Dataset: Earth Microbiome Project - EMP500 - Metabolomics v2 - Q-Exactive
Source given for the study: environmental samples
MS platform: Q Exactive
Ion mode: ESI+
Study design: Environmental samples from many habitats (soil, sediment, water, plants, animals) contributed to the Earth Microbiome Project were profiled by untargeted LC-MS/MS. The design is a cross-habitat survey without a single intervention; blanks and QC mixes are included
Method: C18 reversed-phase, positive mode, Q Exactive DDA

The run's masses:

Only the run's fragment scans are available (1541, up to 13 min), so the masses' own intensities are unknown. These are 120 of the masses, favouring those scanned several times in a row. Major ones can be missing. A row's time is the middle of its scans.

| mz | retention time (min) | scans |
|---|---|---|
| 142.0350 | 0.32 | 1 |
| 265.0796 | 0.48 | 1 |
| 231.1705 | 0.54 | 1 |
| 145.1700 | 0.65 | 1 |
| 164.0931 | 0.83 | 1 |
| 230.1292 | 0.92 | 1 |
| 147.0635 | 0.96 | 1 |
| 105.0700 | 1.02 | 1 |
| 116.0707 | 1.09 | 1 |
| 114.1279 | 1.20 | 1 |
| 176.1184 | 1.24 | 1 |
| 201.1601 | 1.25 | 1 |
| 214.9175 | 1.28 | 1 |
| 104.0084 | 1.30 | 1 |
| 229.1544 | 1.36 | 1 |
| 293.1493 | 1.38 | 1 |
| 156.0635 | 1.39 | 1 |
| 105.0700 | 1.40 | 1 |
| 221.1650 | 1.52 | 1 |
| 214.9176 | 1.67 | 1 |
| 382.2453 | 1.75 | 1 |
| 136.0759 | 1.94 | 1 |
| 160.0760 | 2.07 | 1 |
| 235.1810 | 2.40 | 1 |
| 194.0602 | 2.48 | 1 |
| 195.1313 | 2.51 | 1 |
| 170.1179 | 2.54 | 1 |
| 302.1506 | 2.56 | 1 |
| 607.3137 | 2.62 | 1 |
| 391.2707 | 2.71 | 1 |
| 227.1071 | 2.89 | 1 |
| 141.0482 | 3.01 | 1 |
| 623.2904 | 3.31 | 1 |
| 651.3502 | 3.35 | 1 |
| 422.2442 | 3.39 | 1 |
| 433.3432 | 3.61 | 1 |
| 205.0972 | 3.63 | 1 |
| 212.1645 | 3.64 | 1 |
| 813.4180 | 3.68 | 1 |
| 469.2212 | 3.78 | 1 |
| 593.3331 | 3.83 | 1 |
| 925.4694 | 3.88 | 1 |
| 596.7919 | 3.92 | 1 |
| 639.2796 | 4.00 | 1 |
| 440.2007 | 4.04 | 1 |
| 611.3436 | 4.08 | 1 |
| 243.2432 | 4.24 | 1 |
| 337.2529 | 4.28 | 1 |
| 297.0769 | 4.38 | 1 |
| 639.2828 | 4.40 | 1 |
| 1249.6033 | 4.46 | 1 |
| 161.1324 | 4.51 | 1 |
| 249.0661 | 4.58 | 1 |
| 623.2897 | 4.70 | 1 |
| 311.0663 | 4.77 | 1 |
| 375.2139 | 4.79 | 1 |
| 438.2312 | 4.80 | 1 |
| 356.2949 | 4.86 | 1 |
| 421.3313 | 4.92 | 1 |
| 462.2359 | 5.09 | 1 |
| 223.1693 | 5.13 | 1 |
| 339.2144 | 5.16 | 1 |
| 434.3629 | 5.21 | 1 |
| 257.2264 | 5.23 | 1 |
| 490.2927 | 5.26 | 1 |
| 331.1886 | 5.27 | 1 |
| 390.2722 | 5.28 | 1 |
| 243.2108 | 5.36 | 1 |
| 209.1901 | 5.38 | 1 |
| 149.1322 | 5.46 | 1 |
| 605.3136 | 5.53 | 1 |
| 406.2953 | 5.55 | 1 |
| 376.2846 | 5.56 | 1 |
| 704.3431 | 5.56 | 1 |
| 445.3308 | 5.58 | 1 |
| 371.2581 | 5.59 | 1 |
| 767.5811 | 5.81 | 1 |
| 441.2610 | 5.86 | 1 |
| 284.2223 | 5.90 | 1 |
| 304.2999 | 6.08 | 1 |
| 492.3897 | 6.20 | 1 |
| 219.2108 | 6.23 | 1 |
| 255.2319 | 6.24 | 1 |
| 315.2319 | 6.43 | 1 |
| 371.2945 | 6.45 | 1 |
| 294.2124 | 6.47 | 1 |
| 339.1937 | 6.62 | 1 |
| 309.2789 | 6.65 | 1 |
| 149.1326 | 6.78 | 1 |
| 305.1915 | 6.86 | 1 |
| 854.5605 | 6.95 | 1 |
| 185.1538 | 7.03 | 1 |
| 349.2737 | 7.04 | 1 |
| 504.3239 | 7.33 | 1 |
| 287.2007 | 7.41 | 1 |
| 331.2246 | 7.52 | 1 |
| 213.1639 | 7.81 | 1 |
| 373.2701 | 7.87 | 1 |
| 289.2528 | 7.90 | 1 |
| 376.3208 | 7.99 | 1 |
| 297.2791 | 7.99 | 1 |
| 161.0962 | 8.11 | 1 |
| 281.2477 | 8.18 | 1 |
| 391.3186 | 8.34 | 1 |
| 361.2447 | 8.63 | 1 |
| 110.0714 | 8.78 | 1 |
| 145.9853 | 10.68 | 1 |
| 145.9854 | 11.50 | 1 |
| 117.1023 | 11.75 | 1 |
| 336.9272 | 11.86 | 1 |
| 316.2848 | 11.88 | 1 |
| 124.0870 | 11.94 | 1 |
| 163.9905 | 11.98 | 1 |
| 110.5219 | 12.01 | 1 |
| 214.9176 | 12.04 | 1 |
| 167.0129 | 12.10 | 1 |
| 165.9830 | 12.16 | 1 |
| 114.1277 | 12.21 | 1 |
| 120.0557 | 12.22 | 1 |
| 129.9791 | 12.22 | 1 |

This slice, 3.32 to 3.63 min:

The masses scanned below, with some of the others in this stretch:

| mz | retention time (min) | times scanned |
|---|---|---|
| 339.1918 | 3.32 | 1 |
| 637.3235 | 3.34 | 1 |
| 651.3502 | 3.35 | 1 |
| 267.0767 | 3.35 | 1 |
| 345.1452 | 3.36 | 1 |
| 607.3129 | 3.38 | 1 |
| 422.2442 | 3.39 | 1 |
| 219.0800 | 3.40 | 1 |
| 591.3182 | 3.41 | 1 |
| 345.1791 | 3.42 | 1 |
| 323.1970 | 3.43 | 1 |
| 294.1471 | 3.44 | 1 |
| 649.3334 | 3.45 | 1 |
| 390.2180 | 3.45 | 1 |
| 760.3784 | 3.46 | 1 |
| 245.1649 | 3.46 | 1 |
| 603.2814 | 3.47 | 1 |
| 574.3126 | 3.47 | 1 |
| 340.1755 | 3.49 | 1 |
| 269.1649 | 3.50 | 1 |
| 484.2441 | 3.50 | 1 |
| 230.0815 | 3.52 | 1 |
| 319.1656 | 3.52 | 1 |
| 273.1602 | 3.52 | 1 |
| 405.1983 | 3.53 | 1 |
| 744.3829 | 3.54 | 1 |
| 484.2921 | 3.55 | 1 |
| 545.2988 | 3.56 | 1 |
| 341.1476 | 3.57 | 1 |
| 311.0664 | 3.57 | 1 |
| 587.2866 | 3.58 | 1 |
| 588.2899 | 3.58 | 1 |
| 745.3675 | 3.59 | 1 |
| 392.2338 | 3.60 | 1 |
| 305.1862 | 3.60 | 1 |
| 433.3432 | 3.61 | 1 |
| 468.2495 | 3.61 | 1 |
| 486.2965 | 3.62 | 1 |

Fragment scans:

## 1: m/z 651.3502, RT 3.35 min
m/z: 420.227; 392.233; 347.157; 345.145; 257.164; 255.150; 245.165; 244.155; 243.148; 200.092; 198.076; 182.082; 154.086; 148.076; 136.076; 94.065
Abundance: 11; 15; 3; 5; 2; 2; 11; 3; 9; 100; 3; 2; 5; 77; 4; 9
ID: Low-mass fragments fit 154.086 C8H12NO2+, 94.065 C6H8N+. No formula scored well. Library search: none.

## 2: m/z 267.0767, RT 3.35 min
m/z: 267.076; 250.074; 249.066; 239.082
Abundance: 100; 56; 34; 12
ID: Ion C15H11N2O3+, likely [M+H]+ of C15H10N2O3; structure open.
Structure candidates for C15H10N2O3 [M+H]+, most likely first: COc1ccc2c3cc[n+]([O-])c4ccc(=O)n(c2c1)c34 0.04 | 2,12-dihydroxybenzimidazolo[2,1-a]isoquinolin-3-one, O=c1cc2ccn3c4ccccc4n(O)c3c-2cc1O 0.04 | [O-][n+]1c2c(O)cccc2cc2c1c1ccccc1n2O (in silico) 0.03 | not listed 0.89
Fragment ions: m/z 267.076 precursor | m/z 250.074 C15H10N2O2+• | m/z 249.066 C15H9N2O2+ (H2O lost) | m/z 239.082 C14H11N2O2+ (CO lost)

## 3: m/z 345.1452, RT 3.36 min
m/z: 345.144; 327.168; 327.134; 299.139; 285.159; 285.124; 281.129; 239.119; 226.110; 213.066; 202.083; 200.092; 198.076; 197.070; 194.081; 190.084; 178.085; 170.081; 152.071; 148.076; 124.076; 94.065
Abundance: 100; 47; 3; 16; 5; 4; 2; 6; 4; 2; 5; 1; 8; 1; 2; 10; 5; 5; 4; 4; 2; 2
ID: Mass differences fit CH2O2 to 299.139. Low-mass fragments fit 170.081 C8H12NO3+, 152.071 C8H10NO2+. No formula scored well. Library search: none.

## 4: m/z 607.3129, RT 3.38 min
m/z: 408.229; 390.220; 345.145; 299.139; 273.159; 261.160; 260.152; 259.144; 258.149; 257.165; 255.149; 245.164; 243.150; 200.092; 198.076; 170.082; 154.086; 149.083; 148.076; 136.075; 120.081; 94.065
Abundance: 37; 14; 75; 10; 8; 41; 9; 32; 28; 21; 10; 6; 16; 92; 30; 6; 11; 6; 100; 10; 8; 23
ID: Tentatively C=CC1=C(C)C(Cc2[nH]c(Cc3[nH]c(C=C4NC(=O)C(C)C4CC)c(C)c3CC(O)C(=O)O)c(CCC(=O)O)c2C)NC1=O or a related isomer (C33H42N4O7, [M+H]+).
Fragment ions: m/z 408.229 C24H30N3O3+ | m/z 390.220 C26H30O3+• | m/z 345.145 C18H21N2O5+ | m/z 299.139 C17H19N2O3+ | m/z 273.159 C16H21N2O2+ | m/z 261.160 C15H21N2O2+ | m/z 259.144 C15H19N2O2+ | m/z 258.149 C16H20NO2+ | m/z 257.165 C16H21N2O+ | m/z 255.149 C16H19N2O+ | m/z 243.150 C15H19N2O+ | m/z 200.092 C9H14NO4+ | m/z 198.076 C9H12NO4+ | m/z 170.082 C8H12NO3+ | m/z 154.086 C8H12NO2+ | m/z 148.076 C9H10NO+ | m/z 136.075 C8H10NO+ | m/z 120.081 C8H10N+ | m/z 94.065 C6H8N+

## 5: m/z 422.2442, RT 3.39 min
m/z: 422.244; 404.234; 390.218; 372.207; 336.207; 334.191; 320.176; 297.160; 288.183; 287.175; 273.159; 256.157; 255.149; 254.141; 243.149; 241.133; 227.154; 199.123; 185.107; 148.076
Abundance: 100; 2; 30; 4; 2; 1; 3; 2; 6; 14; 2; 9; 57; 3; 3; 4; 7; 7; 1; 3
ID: Ion C25H32N3O3+, likely [M+H]+ of C25H31N3O3; structure open.
Fragment ions: m/z 422.244 precursor | m/z 390.218 C24H28N3O2+ (CH4O lost) | m/z 372.207 C24H26N3O+ | m/z 320.176 C20H22N3O+ | m/z 288.183 C17H24N2O2+• | m/z 287.175 C17H23N2O2+ | m/z 256.157 C16H20N2O+• | m/z 255.149 C16H19N2O+ | m/z 243.149 C15H19N2O+ | m/z 241.133 C15H17N2O+ | m/z 227.154 C15H19N2+ | m/z 199.123 C13H15N2+ | m/z 148.076 C9H10NO+

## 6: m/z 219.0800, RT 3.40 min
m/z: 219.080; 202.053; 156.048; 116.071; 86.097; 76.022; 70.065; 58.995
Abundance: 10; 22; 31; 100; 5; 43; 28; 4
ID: [M+H]+ of C8H14N2O3S; probably Cysteinyl-Proline, NC(CS)C(=O)N1CCCC1C(=O)O or a near isomer.
Fragment ions: m/z 219.080 precursor | m/z 202.053 C8H12NO3S+ (NH3 lost) | m/z 156.048 C7H10NOS+ (CH5NO2 lost) | m/z 116.071 C5H10NO2+ | m/z 86.097 C5H12N+ | m/z 76.022 C2H6NS+ | m/z 70.065 C4H8N+ | m/z 58.995 C2H3S+

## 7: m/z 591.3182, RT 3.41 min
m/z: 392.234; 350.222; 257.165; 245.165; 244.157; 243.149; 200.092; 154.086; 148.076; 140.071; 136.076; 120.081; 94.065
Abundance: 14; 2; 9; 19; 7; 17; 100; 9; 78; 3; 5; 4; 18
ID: Ion C33H43N4O6+, likely [M+H]+ of C33H42N4O6; structure open. Class: Tetrapyrroles and derivatives.
Fragment ions: m/z 392.234 C24H30N3O2+ | m/z 257.165 C16H21N2O+ | m/z 245.165 C15H21N2O+ | m/z 243.149 C15H19N2O+ | m/z 200.092 C9H14NO4+ | m/z 154.086 C8H12NO2+ | m/z 148.076 C9H10NO+ | m/z 136.076 C8H10NO+ | m/z 94.065 C6H8N+

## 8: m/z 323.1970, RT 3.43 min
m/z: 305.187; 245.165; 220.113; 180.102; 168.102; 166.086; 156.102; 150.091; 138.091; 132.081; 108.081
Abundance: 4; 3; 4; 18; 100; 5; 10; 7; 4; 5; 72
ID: Ion formula probably C17H27N2O4+.
Fragment ions: m/z 180.102 C10H14NO2+ | m/z 168.102 C9H14NO2+ | m/z 166.086 C9H12NO2+ | m/z 156.102 C8H14NO2+ | m/z 150.091 C9H12NO+ | m/z 132.081 C9H10N+ | m/z 108.081 C7H10N+

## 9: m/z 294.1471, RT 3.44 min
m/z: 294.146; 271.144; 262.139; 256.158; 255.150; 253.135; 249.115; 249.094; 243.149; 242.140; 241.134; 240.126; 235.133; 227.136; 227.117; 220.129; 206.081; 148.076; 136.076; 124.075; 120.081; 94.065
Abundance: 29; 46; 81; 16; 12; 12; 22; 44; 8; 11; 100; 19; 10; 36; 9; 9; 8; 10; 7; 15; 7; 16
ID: Ion formula probably C17H21NNaO2+. This ion alone may not settle the call. Much of the strong signal is not assigned to this ion.

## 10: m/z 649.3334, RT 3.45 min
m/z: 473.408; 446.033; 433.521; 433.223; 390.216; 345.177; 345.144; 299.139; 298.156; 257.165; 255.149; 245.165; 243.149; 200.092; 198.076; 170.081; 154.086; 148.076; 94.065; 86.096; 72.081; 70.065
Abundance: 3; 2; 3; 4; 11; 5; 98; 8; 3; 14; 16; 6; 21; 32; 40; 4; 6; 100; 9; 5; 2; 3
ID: Low-mass fragments fit 154.086 C8H12NO2+, 94.065 C6H8N+. Ranked ion formulas (unconfirmed): C33H49N2O11+ 0.34. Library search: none.

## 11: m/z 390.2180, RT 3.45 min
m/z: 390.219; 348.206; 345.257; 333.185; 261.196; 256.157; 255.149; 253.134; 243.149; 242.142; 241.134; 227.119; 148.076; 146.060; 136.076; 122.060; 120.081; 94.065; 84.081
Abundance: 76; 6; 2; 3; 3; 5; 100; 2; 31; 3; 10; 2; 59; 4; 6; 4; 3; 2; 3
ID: The ion is C24H28N3O2+.
Fragment ions: m/z 390.219 precursor | m/z 348.206 C22H26N3O+ (C2H2O lost) | m/z 255.149 C16H19N2O+ | m/z 243.149 C15H19N2O+ | m/z 241.134 C15H17N2O+ | m/z 148.076 C9H10NO+ | m/z 136.076 C8H10NO+

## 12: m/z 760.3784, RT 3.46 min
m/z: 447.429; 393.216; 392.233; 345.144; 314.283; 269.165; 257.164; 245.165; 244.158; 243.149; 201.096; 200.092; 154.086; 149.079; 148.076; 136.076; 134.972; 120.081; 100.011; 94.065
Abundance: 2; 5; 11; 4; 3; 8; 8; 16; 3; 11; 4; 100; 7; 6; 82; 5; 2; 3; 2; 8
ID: Low-mass fragments fit 154.086 C8H12NO2+, 94.065 C6H8N+. No formula scored well. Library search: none.

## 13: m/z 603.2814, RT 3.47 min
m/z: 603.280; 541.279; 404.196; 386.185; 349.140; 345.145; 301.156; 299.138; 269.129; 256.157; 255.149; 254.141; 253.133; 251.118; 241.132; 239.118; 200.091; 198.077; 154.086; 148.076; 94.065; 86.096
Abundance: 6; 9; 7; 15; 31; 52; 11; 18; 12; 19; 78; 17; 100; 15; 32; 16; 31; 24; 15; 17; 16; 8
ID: Low-mass fragments fit 154.086 C8H12NO2+, 94.065 C6H8N+, 86.096 C5H12N+. No formula scored well. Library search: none.

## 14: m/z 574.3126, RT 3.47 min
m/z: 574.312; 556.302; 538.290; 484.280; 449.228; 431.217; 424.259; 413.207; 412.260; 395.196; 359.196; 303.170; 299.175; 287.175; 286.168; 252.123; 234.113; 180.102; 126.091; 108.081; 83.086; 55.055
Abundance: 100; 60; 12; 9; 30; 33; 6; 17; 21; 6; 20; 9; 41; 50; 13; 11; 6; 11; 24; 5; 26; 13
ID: Ion formula probably C30H44N3O8+.
Fragment ions: m/z 574.312 precursor | m/z 556.302 C30H42N3O7+ (H2O lost) | m/z 538.290 C30H40N3O6+ (2 H2O lost) | m/z 484.280 C27H38N3O5+ (C3H6O3 lost) | m/z 449.228 C23H33N2O7+ | m/z 431.217 C23H31N2O6+ | m/z 424.259 C25H34N3O3+ | m/z 413.207 C23H29N2O5+ | m/z 412.260 C24H34N3O3+ | m/z 395.196 C23H27N2O4+ | m/z 359.196 C20H27N2O4+ | m/z 303.170 C17H23N2O3+ | m/z 299.175 C18H23N2O2+ | m/z 287.175 C17H23N2O2+ | m/z 286.168 C17H22N2O2+• | m/z 252.123 C13H18NO4+ | m/z 234.113 C13H16NO3+ | m/z 180.102 C10H14NO2+ | m/z 126.091 C7H12NO+ | m/z 108.081 C7H10N+ | m/z 83.086 C6H11+ | m/z 55.055 C4H7+

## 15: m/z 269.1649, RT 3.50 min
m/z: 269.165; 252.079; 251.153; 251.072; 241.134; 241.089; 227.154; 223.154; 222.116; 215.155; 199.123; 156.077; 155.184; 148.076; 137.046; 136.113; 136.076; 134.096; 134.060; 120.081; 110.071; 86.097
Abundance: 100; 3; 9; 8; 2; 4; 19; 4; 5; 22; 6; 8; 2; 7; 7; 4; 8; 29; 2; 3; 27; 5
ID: The ion is C17H21N2O+.
Fragment ions: m/z 269.165 precursor | m/z 241.134 C15H17N2O+ (C2H4 lost) | m/z 227.154 C15H19N2+ (C2H2O lost) | m/z 222.116 C15H14N2+• | m/z 215.155 C14H19N2+ (C3H2O lost) | m/z 199.123 C13H15N2+ (C4H6O lost) | m/z 148.076 C9H10NO+ | m/z 136.113 C9H14N+ | m/z 136.076 C8H10NO+ | m/z 134.096 C9H12N+ | m/z 134.060 C8H8NO+ | m/z 120.081 C8H10N+ | m/z 86.097 C5H12N+

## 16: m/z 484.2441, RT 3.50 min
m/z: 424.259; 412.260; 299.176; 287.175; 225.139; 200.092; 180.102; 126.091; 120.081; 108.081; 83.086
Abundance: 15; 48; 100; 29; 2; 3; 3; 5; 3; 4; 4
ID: Ion formula probably C26H34N3O6+.
Fragment ions: m/z 412.260 C24H34N3O3+ (C2O3 lost) | m/z 299.176 C18H23N2O2+ | m/z 287.175 C17H23N2O2+ | m/z 126.091 C7H12NO+

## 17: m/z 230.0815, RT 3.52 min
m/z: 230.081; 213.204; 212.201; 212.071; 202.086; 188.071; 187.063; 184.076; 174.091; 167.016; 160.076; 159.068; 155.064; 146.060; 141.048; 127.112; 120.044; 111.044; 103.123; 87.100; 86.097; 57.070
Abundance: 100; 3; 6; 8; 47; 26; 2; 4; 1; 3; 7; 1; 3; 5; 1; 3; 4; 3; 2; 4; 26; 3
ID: The ion is C13H12NO3+.
Fragment ions: m/z 230.081 precursor | m/z 212.071 C13H10NO2+ (H2O lost) | m/z 202.086 C12H12NO2+ (CO lost) | m/z 188.071 C11H10NO2+ (C2H2O lost) | m/z 184.076 C12H10NO+ (CH2O2 lost) | m/z 160.076 C10H10NO+ (C3H2O2 lost) | m/z 146.060 C9H8NO+ (C4H4O2 lost) | m/z 120.044 C7H6NO+ | m/z 111.044 C6H7O2+

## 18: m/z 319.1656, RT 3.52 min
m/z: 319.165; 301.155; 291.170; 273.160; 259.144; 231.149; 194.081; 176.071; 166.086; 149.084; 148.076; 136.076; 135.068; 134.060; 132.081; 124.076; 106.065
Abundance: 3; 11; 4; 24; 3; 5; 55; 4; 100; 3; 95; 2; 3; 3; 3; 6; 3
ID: Ion C17H23N2O4+, likely [M+H]+ of C17H22N2O4; structure open.
Fragment ions: m/z 319.165 precursor | m/z 301.155 C17H21N2O3+ (H2O lost) | m/z 291.170 C16H23N2O3+ (CO lost) | m/z 273.160 C16H21N2O2+ (CH2O2 lost) | m/z 231.149 C14H19N2O+ (C3H4O3 lost) | m/z 194.081 C10H12NO3+ | m/z 176.071 C10H10NO2+ | m/z 166.086 C9H12NO2+ | m/z 148.076 C9H10NO+ | m/z 124.076 C7H10NO+

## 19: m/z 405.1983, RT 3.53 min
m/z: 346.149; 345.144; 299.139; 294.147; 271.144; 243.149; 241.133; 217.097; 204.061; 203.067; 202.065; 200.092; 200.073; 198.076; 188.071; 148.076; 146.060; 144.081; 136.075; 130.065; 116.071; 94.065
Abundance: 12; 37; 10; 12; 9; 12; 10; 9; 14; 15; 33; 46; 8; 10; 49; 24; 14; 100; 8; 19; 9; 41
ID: Ion formula probably C16H29N4O8+.
Structure candidates for C16H28N4O8 [M+H]+, most likely first: DOTA, O=C(O)CN1CCN(CC(=O)O)CCN(CC(=O)O)CCN(CC(=O)O)CC1 0.47 | not listed 0.53
Fragment ions: m/z 243.149 C15H19N2O+ | m/z 241.133 C15H17N2O+ | m/z 217.097 C12H13N2O2+ | m/z 204.061 C6H10N3O5+ | m/z 202.065 C15H8N+ | m/z 200.092 C9H14NO4+ | m/z 198.076 C9H12NO4+ | m/z 188.071 C11H10NO2+ | m/z 148.076 C9H10NO+ | m/z 146.060 C9H8NO+ | m/z 144.081 C10H10N+ | m/z 136.075 C8H10NO+ | m/z 130.065 C9H8N+ | m/z 116.071 C5H10NO2+ | m/z 94.065 C6H8N+

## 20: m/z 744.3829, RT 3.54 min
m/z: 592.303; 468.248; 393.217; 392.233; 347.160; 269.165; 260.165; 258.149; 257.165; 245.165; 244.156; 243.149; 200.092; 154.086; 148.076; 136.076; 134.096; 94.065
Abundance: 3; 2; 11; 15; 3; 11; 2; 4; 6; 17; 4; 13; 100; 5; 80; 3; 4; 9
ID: Low-mass fragments fit 154.086 C8H12NO2+, 94.065 C6H8N+. No formula scored well. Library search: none.

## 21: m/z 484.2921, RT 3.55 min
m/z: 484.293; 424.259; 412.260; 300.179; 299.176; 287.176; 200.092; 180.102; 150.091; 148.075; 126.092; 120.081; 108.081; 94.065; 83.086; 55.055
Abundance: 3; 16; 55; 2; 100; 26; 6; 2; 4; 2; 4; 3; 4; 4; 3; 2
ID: Ion formula probably C26H38N5O4+.
Fragment ions: m/z 484.293 precursor | m/z 424.259 C25H34N3O3+ (CH4N2O lost) | m/z 412.260 C24H34N3O3+ (C2H4N2O lost) | m/z 299.176 C18H23N2O2+ | m/z 287.176 C17H23N2O2+ | m/z 200.092 C9H14NO4+

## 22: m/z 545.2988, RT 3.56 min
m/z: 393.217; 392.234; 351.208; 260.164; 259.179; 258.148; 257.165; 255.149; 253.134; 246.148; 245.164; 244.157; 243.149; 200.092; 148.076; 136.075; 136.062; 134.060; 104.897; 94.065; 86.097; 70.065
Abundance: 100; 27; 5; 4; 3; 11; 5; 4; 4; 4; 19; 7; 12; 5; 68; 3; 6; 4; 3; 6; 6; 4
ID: Low-mass fragments fit 136.062 C5H6N5+, 94.065 C6H8N+, 86.097 C5H12N+. No formula scored well. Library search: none.

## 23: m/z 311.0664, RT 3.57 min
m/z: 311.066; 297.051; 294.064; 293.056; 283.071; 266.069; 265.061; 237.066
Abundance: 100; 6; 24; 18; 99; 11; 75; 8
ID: Ion C16H11N2O5+, likely [M+H]+ of C16H10N2O5; structure open.
Fragment ions: m/z 311.066 precursor | m/z 297.051 C15H9N2O5+ (CH2 lost) | m/z 294.064 C16H10N2O4+• | m/z 293.056 C16H9N2O4+ (H2O lost) | m/z 283.071 C15H11N2O4+ (CO lost) | m/z 266.069 C15H10N2O3+• | m/z 265.061 C15H9N2O3+ (CH2O2 lost) | m/z 237.066 C14H9N2O2+ (C2H2O3 lost)

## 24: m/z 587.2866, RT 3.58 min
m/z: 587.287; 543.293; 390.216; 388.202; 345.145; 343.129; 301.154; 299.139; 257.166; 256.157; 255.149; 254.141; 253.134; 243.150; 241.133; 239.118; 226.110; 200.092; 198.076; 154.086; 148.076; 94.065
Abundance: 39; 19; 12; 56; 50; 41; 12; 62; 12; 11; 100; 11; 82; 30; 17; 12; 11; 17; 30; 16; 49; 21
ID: Ion C33H39N4O6+, likely [M+H]+ of C33H38N4O6; structure open.
Fragment ions: m/z 587.287 precursor | m/z 390.216 C21H30N2O5+• | m/z 388.202 C24H26N3O2+ | m/z 345.145 C18H21N2O5+ | m/z 343.129 C18H19N2O5+ | m/z 299.139 C17H19N2O3+ | m/z 257.166 C16H21N2O+ | m/z 256.157 C16H20N2O+• | m/z 255.149 C16H19N2O+ | m/z 254.141 C16H18N2O+• | m/z 253.134 C16H17N2O+ | m/z 243.150 C15H19N2O+ | m/z 241.133 C15H17N2O+ | m/z 239.118 C15H15N2O+ | m/z 226.110 C14H14N2O+• | m/z 200.092 C9H14NO4+ | m/z 198.076 C9H12NO4+ | m/z 154.086 C8H12NO2+ | m/z 148.076 C9H10NO+ | m/z 94.065 C6H8N+

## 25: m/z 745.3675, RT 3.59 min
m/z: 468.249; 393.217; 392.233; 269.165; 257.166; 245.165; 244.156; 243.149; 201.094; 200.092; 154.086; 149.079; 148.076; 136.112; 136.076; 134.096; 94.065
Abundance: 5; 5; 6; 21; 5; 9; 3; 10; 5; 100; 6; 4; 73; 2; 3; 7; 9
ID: Low-mass fragments fit 154.086 C8H12NO2+, 134.096 C9H12N+, 94.065 C6H8N+. No formula scored well. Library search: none.

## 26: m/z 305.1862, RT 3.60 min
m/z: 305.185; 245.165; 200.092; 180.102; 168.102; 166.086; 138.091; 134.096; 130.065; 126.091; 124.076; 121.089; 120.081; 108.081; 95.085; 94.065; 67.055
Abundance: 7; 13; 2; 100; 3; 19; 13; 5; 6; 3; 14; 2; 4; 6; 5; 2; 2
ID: The ion is C17H25N2O3+.
Fragment ions: m/z 305.185 precursor | m/z 245.165 C15H21N2O+ (C2H4O2 lost) | m/z 180.102 C10H14NO2+ | m/z 166.086 C9H12NO2+ | m/z 138.091 C8H12NO+ | m/z 134.096 C9H12N+ | m/z 130.065 C9H8N+ | m/z 124.076 C7H10NO+ | m/z 120.081 C8H10N+ | m/z 108.081 C7H10N+ | m/z 95.085 C7H11+

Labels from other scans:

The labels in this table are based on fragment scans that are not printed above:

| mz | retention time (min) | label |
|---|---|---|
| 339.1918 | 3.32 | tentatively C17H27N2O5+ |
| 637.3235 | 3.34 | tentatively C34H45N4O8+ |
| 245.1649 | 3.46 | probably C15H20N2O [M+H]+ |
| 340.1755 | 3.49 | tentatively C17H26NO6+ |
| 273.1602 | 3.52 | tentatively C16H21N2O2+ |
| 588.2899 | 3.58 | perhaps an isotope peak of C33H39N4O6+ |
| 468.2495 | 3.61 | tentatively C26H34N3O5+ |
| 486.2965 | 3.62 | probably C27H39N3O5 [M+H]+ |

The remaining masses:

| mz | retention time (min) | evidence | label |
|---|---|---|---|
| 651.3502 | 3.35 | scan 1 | not assigned |
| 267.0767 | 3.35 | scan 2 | probably C15H10N2O3 [M+H]+ |
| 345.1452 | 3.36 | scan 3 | not assigned |
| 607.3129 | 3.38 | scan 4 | tentatively C=CC1=C(C)C(Cc2[nH]c(Cc3[nH]c(C=C4NC(=O)C(C)C4CC)c(C)c3CC(O)C(=O)O)c(CCC(=O)O)c2C)NC1=O or an isomer, C33H42N4O7 [M+H]+ |
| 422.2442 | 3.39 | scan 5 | probably C25H31N3O3 [M+H]+ |
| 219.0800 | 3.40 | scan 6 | likely Cysteinyl-Proline or an isomer, C8H14N2O3S [M+H]+ |
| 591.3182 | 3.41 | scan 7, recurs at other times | probably C33H42N4O6 [M+H]+ (perhaps background, or a peak's tail) |
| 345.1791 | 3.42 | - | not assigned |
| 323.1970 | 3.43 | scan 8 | tentatively C17H27N2O4+ |
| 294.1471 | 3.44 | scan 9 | tentatively C17H21NNaO2+ (the spectrum may be mixed) |
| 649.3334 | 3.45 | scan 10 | not assigned |
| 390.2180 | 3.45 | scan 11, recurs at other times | C24H28N3O2+ (perhaps background, or a peak's tail) |
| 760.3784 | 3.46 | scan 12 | not assigned |
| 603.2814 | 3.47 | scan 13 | not assigned |
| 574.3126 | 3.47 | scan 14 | tentatively C30H44N3O8+ |
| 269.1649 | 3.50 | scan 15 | C17H21N2O+ |
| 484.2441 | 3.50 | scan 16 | tentatively C26H34N3O6+ |
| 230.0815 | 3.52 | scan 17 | C13H12NO3+ |
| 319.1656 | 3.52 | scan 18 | probably C17H22N2O4 [M+H]+ |
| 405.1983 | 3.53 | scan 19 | tentatively C16H29N4O8+ |
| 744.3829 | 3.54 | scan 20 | not assigned |
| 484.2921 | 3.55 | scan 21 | tentatively C26H38N5O4+ |
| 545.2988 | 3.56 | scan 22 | not assigned |
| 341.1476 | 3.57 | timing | probably [M+Na]+ of the molecule that gives 319.1656 (C17H22N2O4) |
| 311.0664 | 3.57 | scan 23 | probably C16H10N2O5 [M+H]+ |
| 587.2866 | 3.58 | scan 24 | probably C33H38N4O6 [M+H]+ |
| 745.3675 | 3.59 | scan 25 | not assigned |
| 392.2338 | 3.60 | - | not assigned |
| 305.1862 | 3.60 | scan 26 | C17H25N2O3+ |
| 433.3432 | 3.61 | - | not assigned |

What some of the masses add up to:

- At 3.52 min, 2 masses probably come from one molecule, C17H22N2O4: 319.1656 [M+H]+ and 341.1476 [M+Na]+.